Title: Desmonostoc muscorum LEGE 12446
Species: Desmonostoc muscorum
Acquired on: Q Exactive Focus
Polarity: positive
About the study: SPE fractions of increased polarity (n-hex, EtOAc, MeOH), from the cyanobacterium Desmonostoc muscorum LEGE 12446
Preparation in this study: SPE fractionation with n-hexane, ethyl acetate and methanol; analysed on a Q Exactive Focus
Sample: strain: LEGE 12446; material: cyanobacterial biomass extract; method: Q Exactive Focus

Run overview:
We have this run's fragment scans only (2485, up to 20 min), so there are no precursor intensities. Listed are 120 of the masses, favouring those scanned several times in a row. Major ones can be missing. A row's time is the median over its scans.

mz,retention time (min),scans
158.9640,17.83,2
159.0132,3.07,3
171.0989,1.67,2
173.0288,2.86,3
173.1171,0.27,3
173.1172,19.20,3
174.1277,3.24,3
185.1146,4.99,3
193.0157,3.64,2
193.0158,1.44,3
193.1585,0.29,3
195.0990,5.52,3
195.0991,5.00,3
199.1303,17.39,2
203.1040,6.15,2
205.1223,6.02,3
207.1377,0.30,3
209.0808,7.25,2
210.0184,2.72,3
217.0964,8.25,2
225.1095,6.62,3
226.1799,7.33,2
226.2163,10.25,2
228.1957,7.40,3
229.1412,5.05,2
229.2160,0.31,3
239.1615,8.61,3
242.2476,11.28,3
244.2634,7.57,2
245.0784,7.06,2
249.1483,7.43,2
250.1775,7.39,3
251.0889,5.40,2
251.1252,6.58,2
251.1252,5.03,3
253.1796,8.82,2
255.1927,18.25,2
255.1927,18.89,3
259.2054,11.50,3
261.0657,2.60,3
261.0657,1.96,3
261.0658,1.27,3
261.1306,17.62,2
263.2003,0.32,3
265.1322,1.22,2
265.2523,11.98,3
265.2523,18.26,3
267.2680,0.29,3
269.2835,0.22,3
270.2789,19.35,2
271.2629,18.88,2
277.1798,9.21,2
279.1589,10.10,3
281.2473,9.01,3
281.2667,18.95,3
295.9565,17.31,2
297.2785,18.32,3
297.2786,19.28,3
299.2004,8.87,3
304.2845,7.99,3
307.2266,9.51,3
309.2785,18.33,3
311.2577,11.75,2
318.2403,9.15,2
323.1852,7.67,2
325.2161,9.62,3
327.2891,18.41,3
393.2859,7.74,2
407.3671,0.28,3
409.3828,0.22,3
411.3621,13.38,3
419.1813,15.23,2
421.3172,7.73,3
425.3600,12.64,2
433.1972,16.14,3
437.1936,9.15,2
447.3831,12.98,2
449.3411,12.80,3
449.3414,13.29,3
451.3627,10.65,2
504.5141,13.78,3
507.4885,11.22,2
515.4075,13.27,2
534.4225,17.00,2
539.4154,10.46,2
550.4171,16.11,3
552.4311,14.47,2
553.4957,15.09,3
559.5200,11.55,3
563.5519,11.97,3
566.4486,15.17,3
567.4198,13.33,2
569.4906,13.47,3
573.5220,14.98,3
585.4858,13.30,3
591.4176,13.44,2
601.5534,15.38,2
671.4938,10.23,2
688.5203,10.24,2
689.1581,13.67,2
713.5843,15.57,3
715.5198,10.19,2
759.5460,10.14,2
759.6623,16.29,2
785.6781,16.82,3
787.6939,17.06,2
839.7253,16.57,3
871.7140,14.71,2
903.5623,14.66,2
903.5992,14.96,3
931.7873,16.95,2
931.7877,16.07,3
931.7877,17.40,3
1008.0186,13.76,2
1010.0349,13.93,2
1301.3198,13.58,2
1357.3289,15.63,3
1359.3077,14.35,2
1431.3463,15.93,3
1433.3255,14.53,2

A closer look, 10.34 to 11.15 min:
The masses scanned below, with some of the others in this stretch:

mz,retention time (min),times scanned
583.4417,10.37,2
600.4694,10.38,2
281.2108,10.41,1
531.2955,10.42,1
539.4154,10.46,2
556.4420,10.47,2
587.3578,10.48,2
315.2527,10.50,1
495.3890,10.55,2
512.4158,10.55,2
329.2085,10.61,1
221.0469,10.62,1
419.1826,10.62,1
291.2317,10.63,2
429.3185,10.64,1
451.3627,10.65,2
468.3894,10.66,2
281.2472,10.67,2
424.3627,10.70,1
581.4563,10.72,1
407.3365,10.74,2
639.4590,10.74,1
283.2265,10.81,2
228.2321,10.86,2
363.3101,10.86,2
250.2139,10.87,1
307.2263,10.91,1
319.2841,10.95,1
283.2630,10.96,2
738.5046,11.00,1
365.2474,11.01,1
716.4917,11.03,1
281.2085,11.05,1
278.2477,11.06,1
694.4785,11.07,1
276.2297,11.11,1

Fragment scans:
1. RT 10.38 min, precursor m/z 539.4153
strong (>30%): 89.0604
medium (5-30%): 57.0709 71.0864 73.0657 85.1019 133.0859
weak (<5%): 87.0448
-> [M+H]+ of C28H58O9; probably Octaethylene glycol monododecyl ether, CCCCCCCCCCCCOCCOCCOCCOCCOCCOCCOCCOCCO or a near isomer. Likely class: Organooxygen compounds.
Peaks:
  133.0859 C6H13O3+
  89.0604 C4H9O2+
  87.0448 C4H7O2+
  85.1019 C6H13+
  73.0657 C4H9O+
  71.0864 C5H11+
  57.0709 C4H9+

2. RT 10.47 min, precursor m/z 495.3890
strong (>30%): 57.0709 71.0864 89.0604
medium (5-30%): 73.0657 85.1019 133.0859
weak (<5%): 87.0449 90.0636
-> [M+H]+ of C26H54O8; a weak lead is Dodecylheptaglycol, CCCCCCCCCCCCOCCOCCOCCOCCOCCOCCOCCO or something close to it.
Peaks:
  133.0859 C6H13O3+
  89.0604 C4H9O2+
  87.0449 C4H7O2+
  85.1019 C6H13+
  73.0657 C4H9O+
  71.0864 C5H11+
  57.0709 C4H9+

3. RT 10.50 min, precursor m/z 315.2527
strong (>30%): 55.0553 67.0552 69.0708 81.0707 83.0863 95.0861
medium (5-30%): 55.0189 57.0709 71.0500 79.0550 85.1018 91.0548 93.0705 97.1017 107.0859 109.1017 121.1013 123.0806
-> Likely formula C18H34O4 ([M+H]+, ion C18H35O4+). Likely class: Fatty Acyls.
Peaks:
  123.0806 C8H11O+
  121.1013 C9H13+
  109.1017 C8H13+
  107.0859 C8H11+
  97.1017 C7H13+
  95.0861 C7H11+
  93.0705 C7H9+
  91.0548 C7H7+
  85.1018 C6H13+
  83.0863 C6H11+
  81.0707 C6H9+
  79.0550 C6H7+
  71.0500 C4H7O+
  69.0708 C5H9+
  67.0552 C5H7+
  57.0709 C4H9+
  55.0553 C4H7+
  55.0189 C3H3O+

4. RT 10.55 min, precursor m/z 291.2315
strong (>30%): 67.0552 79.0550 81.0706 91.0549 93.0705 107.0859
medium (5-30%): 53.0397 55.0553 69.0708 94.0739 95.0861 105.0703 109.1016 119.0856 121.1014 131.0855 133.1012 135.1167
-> Ion formula C19H31O2+; adduct and structure open. Likely class: Fatty Acyls.
Peaks:
  135.1167 C10H15+
  133.1012 C10H13+
  131.0855 C10H11+
  121.1014 C9H13+
  119.0856 C9H11+
  109.1016 C8H13+
  107.0859 C8H11+
  105.0703 C8H9+
  95.0861 C7H11+
  93.0705 C7H9+
  91.0549 C7H7+
  81.0706 C6H9+
  79.0550 C6H7+
  69.0708 C5H9+
  67.0552 C5H7+
  55.0553 C4H7+
  53.0397 C4H5+

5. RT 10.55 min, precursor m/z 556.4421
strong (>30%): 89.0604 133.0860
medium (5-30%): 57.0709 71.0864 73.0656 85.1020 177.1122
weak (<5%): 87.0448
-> Elutes with scan 1, and the two masses fit one molecule, C28H58O9, as [M+H]+ there and [M+NH4]+ here. [M+NH4]+ of C28H58O9; probably Octaethylene glycol monododecyl ether, CCCCCCCCCCCCOCCOCCOCCOCCOCCOCCOCCOCCO or a near isomer.
Peaks:
  177.1122 C8H17O4+
  133.0860 C6H13O3+
  89.0604 C4H9O2+
  87.0448 C4H7O2+
  85.1020 C6H13+
  73.0656 C4H9O+
  71.0864 C5H11+
  57.0709 C4H9+

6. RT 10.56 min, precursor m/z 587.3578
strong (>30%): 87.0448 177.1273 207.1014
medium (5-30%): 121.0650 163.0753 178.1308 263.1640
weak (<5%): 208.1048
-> [M+H]+ of C34H50O8; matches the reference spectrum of Cc1cc(CCC(=O)OCCOCCOCCOC(=O)CCc2cc(C)c(O)c(C(C)(C)C)c2)cc(C(C)(C)C)c1O.
Peaks:
  163.0753 C10H11O2+
  121.0650 C8H9O+
  87.0448 C4H7O2+

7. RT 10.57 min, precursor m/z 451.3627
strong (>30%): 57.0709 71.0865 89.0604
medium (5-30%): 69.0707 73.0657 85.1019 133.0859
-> [M+H]+ of C24H50O7; a weak lead is Hexaethylene glycol monododecyl ether, CCCCCCCCCCCCOCCOCCOCCOCCOCCOCCO or something close to it.
Peaks:
  85.1019 C6H13+
  73.0657 C4H9O+
  71.0865 C5H11+
  69.0707 C5H9+
  57.0709 C4H9+

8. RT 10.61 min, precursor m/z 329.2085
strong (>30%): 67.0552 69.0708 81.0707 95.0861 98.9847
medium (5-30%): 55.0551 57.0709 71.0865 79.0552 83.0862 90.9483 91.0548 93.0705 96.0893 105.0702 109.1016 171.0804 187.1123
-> Tentative composition C19H30NaO3+.
Peaks:
  187.1123 C13H15O+
  109.1016 C8H13+
  105.0702 C8H9+
  95.0861 C7H11+
  93.0705 C7H9+
  91.0548 C7H7+
  83.0862 C6H11+
  81.0707 C6H9+
  79.0552 C6H7+
  71.0865 C5H11+
  69.0708 C5H9+
  67.0552 C5H7+
  57.0709 C4H9+
  55.0551 C4H7+

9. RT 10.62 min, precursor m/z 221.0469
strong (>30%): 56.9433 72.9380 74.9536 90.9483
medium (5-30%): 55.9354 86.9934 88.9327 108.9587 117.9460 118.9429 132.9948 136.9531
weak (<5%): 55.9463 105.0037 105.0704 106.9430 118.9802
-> Likely inorganic or metal-containing ion.

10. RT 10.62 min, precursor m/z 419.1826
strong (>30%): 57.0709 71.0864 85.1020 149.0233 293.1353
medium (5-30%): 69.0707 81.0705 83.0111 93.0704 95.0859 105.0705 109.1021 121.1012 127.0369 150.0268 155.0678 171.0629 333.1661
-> Small ions: 121.1012 C9H13+, 109.1021 C8H13+, 105.0705 C8H9+, 95.0859 C7H11+, 93.0704 C7H9+, 85.1020 C6H13+, 81.0705 C6H9+, 71.0864 C5H11+, 69.0707 C5H9+.

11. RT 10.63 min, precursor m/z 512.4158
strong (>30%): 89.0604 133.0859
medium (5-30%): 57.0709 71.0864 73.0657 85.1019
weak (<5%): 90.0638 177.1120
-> Appears at about the same time as scan 2, and together they fit one molecule, C26H54O8, as [M+H]+ there and [M+NH4]+ here. [M+NH4]+ of C26H54O8; a weak lead is Dodecylheptaglycol, CCCCCCCCCCCCOCCOCCOCCOCCOCCOCCOCCO or something close to it. Likely class: Organooxygen compounds.
Peaks:
  133.0859 C6H13O3+
  89.0604 C4H9O2+
  85.1019 C6H13+
  73.0657 C4H9O+
  71.0864 C5H11+
  57.0709 C4H9+

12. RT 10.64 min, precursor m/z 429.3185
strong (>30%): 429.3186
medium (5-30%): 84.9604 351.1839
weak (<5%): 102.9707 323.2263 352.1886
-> Ion formula C22H46NaO6+; adduct and structure open. Another ion of the same compound would help confirm this.

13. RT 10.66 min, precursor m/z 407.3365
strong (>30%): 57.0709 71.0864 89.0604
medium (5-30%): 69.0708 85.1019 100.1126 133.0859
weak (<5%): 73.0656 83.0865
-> [M+H]+ of C22H46O6; probably Laureth-5, CCCCCCCCCCCCOCCOCCOCCOCCOCCO or a near isomer. Likely class: Organooxygen compounds.
Peaks:
  85.1019 C6H13+
  83.0865 C6H11+
  73.0656 C4H9O+
  71.0864 C5H11+
  69.0708 C5H9+
  57.0709 C4H9+

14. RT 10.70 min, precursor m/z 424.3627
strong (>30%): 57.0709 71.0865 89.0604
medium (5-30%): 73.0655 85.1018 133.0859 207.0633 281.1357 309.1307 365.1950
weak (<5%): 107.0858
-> Comes out with scan 13, and the two masses fit one molecule, C22H46O6, as [M+H]+ there and [M+NH4]+ here. [M+NH4]+ of C22H46O6; a weak lead is Laureth-5, CCCCCCCCCCCCOCCOCCOCCOCCOCCO or something close to it. Likely class: Organooxygen compounds.
Peaks:
  107.0858 C8H11+
  85.1018 C6H13+
  73.0655 C4H9O+
  71.0865 C5H11+
  57.0709 C4H9+

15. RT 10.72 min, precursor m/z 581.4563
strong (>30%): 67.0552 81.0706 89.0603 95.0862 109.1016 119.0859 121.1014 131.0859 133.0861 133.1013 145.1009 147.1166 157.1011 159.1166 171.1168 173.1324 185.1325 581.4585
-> Tentative composition C38H61O4+.
Peaks:
  581.4585 C38H61O4+ precursor
  185.1325 C14H17+
  173.1324 C13H17+
  171.1168 C13H15+
  157.1011 C12H13+
  133.1013 C10H13+
  131.0859 C10H11+
  121.1014 C9H13+
  119.0859 C9H11+
  109.1016 C8H13+
  95.0862 C7H11+
  81.0706 C6H9+
  67.0552 C5H7+

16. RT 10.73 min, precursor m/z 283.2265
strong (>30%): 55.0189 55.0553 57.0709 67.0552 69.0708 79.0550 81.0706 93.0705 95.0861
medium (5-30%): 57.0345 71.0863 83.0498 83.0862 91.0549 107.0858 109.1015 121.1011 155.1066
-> Ion formula C17H31O3+; adduct and structure open.
Peaks:
  155.1066 C9H15O2+
  121.1011 C9H13+
  109.1015 C8H13+
  107.0858 C8H11+
  95.0861 C7H11+
  93.0705 C7H9+
  91.0549 C7H7+
  83.0862 C6H11+
  83.0498 C5H7O+
  81.0706 C6H9+
  79.0550 C6H7+
  71.0863 C5H11+
  69.0708 C5H9+
  67.0552 C5H7+
  57.0709 C4H9+
  57.0345 C3H5O+
  55.0553 C4H7+
  55.0189 C3H3O+

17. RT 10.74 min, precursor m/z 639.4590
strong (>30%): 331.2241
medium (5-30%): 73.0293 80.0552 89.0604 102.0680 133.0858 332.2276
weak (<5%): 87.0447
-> Small ions: 89.0604 C4H9O2+, 73.0293 C3H5O2+.

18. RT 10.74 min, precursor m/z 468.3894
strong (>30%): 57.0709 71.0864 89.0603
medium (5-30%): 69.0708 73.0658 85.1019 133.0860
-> Comes out with scan 7, and the two masses fit one molecule, C24H50O7, as [M+H]+ there and [M+NH4]+ here. [M+NH4]+ of C24H50O7; a weak lead is Hexaethylene glycol monododecyl ether, CCCCCCCCCCCCOCCOCCOCCOCCOCCOCCO or something close to it. Likely class: Organooxygen compounds.
Peaks:
  85.1019 C6H13+
  73.0658 C4H9O+
  71.0864 C5H11+
  69.0708 C5H9+
  57.0709 C4H9+

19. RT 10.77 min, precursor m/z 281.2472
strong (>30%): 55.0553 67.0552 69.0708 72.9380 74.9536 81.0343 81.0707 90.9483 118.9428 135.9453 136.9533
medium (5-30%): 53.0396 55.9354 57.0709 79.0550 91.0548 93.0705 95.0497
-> Tentative composition C18H33O2+.
Peaks:
  95.0497 C6H7O+
  93.0705 C7H9+
  91.0548 C7H7+
  81.0707 C6H9+
  81.0343 C5H5O+
  79.0550 C6H7+
  69.0708 C5H9+
  67.0552 C5H7+
  57.0709 C4H9+
  55.0553 C4H7+
  53.0396 C4H5+

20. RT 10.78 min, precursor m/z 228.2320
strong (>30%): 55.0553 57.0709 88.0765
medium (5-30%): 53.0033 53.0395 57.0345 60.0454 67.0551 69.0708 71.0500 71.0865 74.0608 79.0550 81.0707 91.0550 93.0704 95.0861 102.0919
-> [M+H]+ of C14H29NO; a weak lead is Tetradecanamide, CCCCCCCCCCCCCC(N)=O or something close to it.
Candidates for C14H29NO [M+H]+, with the chance of each:
  Tetradecanamide, CCCCCCCCCCCCCC(N)=O, p=0.23
  other, p=0.77
Peaks:
  102.0919 C5H12NO+
  95.0861 C7H11+
  93.0704 C7H9+
  88.0765 C4H10NO+
  81.0707 C6H9+
  79.0550 C6H7+
  74.0608 C3H8NO+
  71.0865 C5H11+
  71.0500 C4H7O+
  69.0708 C5H9+
  67.0551 C5H7+
  60.0454 C2H6NO+
  57.0709 C4H9+
  57.0345 C3H5O+
  55.0553 C4H7+
  53.0395 C4H5+

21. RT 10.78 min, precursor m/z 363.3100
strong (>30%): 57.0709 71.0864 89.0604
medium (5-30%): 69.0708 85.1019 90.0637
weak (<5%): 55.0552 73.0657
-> [M+H]+ of C20H42O5; probably 3,6,9,12-Tetraoxatetracosan-1-ol, CCCCCCCCCCCCOCCOCCOCCOCCO or a near isomer. Likely class: Organooxygen compounds.
Peaks:
  85.1019 C6H13+
  73.0657 C4H9O+
  71.0864 C5H11+
  69.0708 C5H9+
  57.0709 C4H9+
  55.0552 C4H7+

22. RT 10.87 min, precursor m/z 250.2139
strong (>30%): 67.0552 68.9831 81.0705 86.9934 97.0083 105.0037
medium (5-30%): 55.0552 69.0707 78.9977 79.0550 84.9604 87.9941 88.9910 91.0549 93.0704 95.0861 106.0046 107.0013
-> Ion formula C14H29NNaO+; adduct and structure open. Another ion of the same compound would help confirm this. Some main peaks are unassigned, so the spectrum may be mixed.

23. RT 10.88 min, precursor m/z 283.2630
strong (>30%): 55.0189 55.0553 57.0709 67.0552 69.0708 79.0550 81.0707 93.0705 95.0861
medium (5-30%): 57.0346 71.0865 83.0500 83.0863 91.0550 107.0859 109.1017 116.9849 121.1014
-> Likely formula C18H34O2 ([M+H]+, ion C18H35O2+).
Peaks:
  121.1014 C9H13+
  109.1017 C8H13+
  107.0859 C8H11+
  95.0861 C7H11+
  93.0705 C7H9+
  91.0550 C7H7+
  83.0863 C6H11+
  83.0500 C5H7O+
  81.0707 C6H9+
  79.0550 C6H7+
  71.0865 C5H11+
  69.0708 C5H9+
  67.0552 C5H7+
  57.0709 C4H9+
  57.0346 C3H5O+
  55.0553 C4H7+
  55.0189 C3H3O+

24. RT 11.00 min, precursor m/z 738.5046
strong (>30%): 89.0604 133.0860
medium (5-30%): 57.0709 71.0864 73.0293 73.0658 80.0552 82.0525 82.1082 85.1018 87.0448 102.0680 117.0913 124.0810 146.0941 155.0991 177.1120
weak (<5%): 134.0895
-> Small ions: 117.0913 C6H13O2+, 89.0604 C4H9O2+, 87.0448 C4H7O2+, 85.1018 C6H13+, 73.0658 C4H9O+, 73.0293 C3H5O2+, 71.0864 C5H11+.

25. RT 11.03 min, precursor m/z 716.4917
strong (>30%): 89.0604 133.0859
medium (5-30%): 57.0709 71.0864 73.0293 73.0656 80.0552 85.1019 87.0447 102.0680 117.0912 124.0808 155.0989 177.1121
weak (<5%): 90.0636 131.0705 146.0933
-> Small ions: 117.0912 C6H13O2+, 89.0604 C4H9O2+, 87.0447 C4H7O2+, 85.1019 C6H13+, 73.0656 C4H9O+, 73.0293 C3H5O2+, 71.0864 C5H11+.

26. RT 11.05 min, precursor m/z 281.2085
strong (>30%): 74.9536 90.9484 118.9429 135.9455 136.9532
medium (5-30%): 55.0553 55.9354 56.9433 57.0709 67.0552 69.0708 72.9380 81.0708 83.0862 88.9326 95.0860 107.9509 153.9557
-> Small ions: 83.0862 C6H11+, 81.0708 C6H9+, 69.0708 C5H9+, 67.0552 C5H7+.

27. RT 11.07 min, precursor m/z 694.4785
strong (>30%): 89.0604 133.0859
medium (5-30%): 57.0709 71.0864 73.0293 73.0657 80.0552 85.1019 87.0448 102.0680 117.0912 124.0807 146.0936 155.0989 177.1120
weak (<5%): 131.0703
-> Small ions: 146.0936 C5H12N3O2+, 117.0912 C6H13O2+, 89.0604 C4H9O2+, 87.0448 C4H7O2+, 85.1019 C6H13+, 73.0657 C4H9O+, 73.0293 C3H5O2+, 71.0864 C5H11+.

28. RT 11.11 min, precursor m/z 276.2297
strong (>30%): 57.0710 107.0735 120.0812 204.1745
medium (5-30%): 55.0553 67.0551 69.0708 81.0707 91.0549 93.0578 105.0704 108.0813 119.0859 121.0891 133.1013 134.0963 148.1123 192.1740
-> Ion formula C16H31NNaO+; adduct and structure open. Another ion of the same compound would help confirm this.

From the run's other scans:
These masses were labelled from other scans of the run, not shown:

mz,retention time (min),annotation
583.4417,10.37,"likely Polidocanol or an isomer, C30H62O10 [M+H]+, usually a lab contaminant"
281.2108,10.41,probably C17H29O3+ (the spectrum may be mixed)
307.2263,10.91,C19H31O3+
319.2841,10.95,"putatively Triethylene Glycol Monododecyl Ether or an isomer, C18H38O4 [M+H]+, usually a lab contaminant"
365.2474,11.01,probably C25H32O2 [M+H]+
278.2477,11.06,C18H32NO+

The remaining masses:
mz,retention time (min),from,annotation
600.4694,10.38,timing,"probably [M+NH4]+ of the molecule that gives 583.4417 (likely Polidocanol or an isomer), usually a lab contaminant"
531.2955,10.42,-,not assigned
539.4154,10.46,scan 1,"likely Octaethylene glycol monododecyl ether or an isomer, C28H58O9 [M+H]+, usually a lab contaminant"
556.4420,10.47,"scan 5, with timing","probably [M+NH4]+ of the molecule that gives 539.4154 (likely Octaethylene glycol monododecyl ether or an isomer), usually a lab contaminant"
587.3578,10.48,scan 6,"putatively Cc1cc(CCC(=O)OCCOCCOCCOC(=O)CCc2cc(C)c(O)c(C(C)(C)C)c2)cc(C(C)(C)C)c1O, C34H50O8 [M+H]+, usually a lab contaminant"
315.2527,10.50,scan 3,probably C18H34O4 [M+H]+
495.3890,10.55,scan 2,"tentatively Dodecylheptaglycol or an isomer, C26H54O8 [M+H]+, usually a lab contaminant"
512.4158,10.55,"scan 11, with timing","probably [M+NH4]+ of the molecule that gives 495.3890 (tentatively Dodecylheptaglycol or an isomer), usually a lab contaminant"
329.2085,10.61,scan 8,tentatively C19H30NaO3+
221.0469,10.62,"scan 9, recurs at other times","probably an inorganic or metal-containing ion (perhaps background, or a peak's tail)"
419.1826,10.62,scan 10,not assigned
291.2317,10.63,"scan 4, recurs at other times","C19H31O2+ (perhaps background, or a peak's tail)"
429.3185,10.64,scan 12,probably C22H46NaO6+
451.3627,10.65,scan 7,"tentatively Hexaethylene glycol monododecyl ether or an isomer, C24H50O7 [M+H]+, usually a lab contaminant"
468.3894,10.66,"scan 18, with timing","probably [M+NH4]+ of the molecule that gives 451.3627 (tentatively Hexaethylene glycol monododecyl ether or an isomer), usually a lab contaminant"
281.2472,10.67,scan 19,tentatively C18H33O2+
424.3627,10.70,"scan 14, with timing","probably [M+NH4]+ of the molecule that gives 407.3365 (likely Laureth-5 or an isomer), usually a lab contaminant"
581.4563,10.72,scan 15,tentatively C38H61O4+
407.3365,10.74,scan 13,"likely Laureth-5 or an isomer, C22H46O6 [M+H]+, usually a lab contaminant"
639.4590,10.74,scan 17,not assigned
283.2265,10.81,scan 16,C17H31O3+
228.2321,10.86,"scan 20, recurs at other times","tentatively Tetradecanamide or an isomer, C14H29NO [M+H]+, usually a lab contaminant (perhaps background, or a peak's tail)"
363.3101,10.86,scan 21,"likely 3,6,9,12-Tetraoxatetracosan-1-ol or an isomer, C20H42O5 [M+H]+, usually a lab contaminant"
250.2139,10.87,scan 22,probably C14H29NNaO+ (the spectrum may be mixed)
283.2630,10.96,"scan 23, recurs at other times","probably C18H34O2 [M+H]+ (perhaps background, or a peak's tail)"
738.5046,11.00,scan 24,not assigned
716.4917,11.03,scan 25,not assigned
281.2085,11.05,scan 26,not assigned
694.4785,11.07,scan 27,not assigned
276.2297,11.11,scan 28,probably C16H31NNaO+

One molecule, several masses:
- At 10.37 min, 2 masses probably come from one molecule, likely Polidocanol or an isomer (C30H62O10), usually a lab contaminant: 583.4417 [M+H]+ and 600.4694 [M+NH4]+.
- At 10.46 min, 2 masses probably come from one molecule, likely Octaethylene glycol monododecyl ether or an isomer (C28H58O9), usually a lab contaminant: 539.4154 [M+H]+ and 556.4420 [M+NH4]+.
- At 10.55 min, 2 masses probably come from one molecule, tentatively Dodecylheptaglycol or an isomer (C26H54O8), usually a lab contaminant: 495.3890 [M+H]+ and 512.4158 [M+NH4]+.
- At 10.65 min, 2 masses probably come from one molecule, tentatively Hexaethylene glycol monododecyl ether or an isomer (C24H50O7), usually a lab contaminant: 451.3627 [M+H]+ and 468.3894 [M+NH4]+.
- At 10.74 min, 2 masses probably come from one molecule, likely Laureth-5 or an isomer (C22H46O6), usually a lab contaminant: 407.3365 [M+H]+ and 424.3627 [M+NH4]+.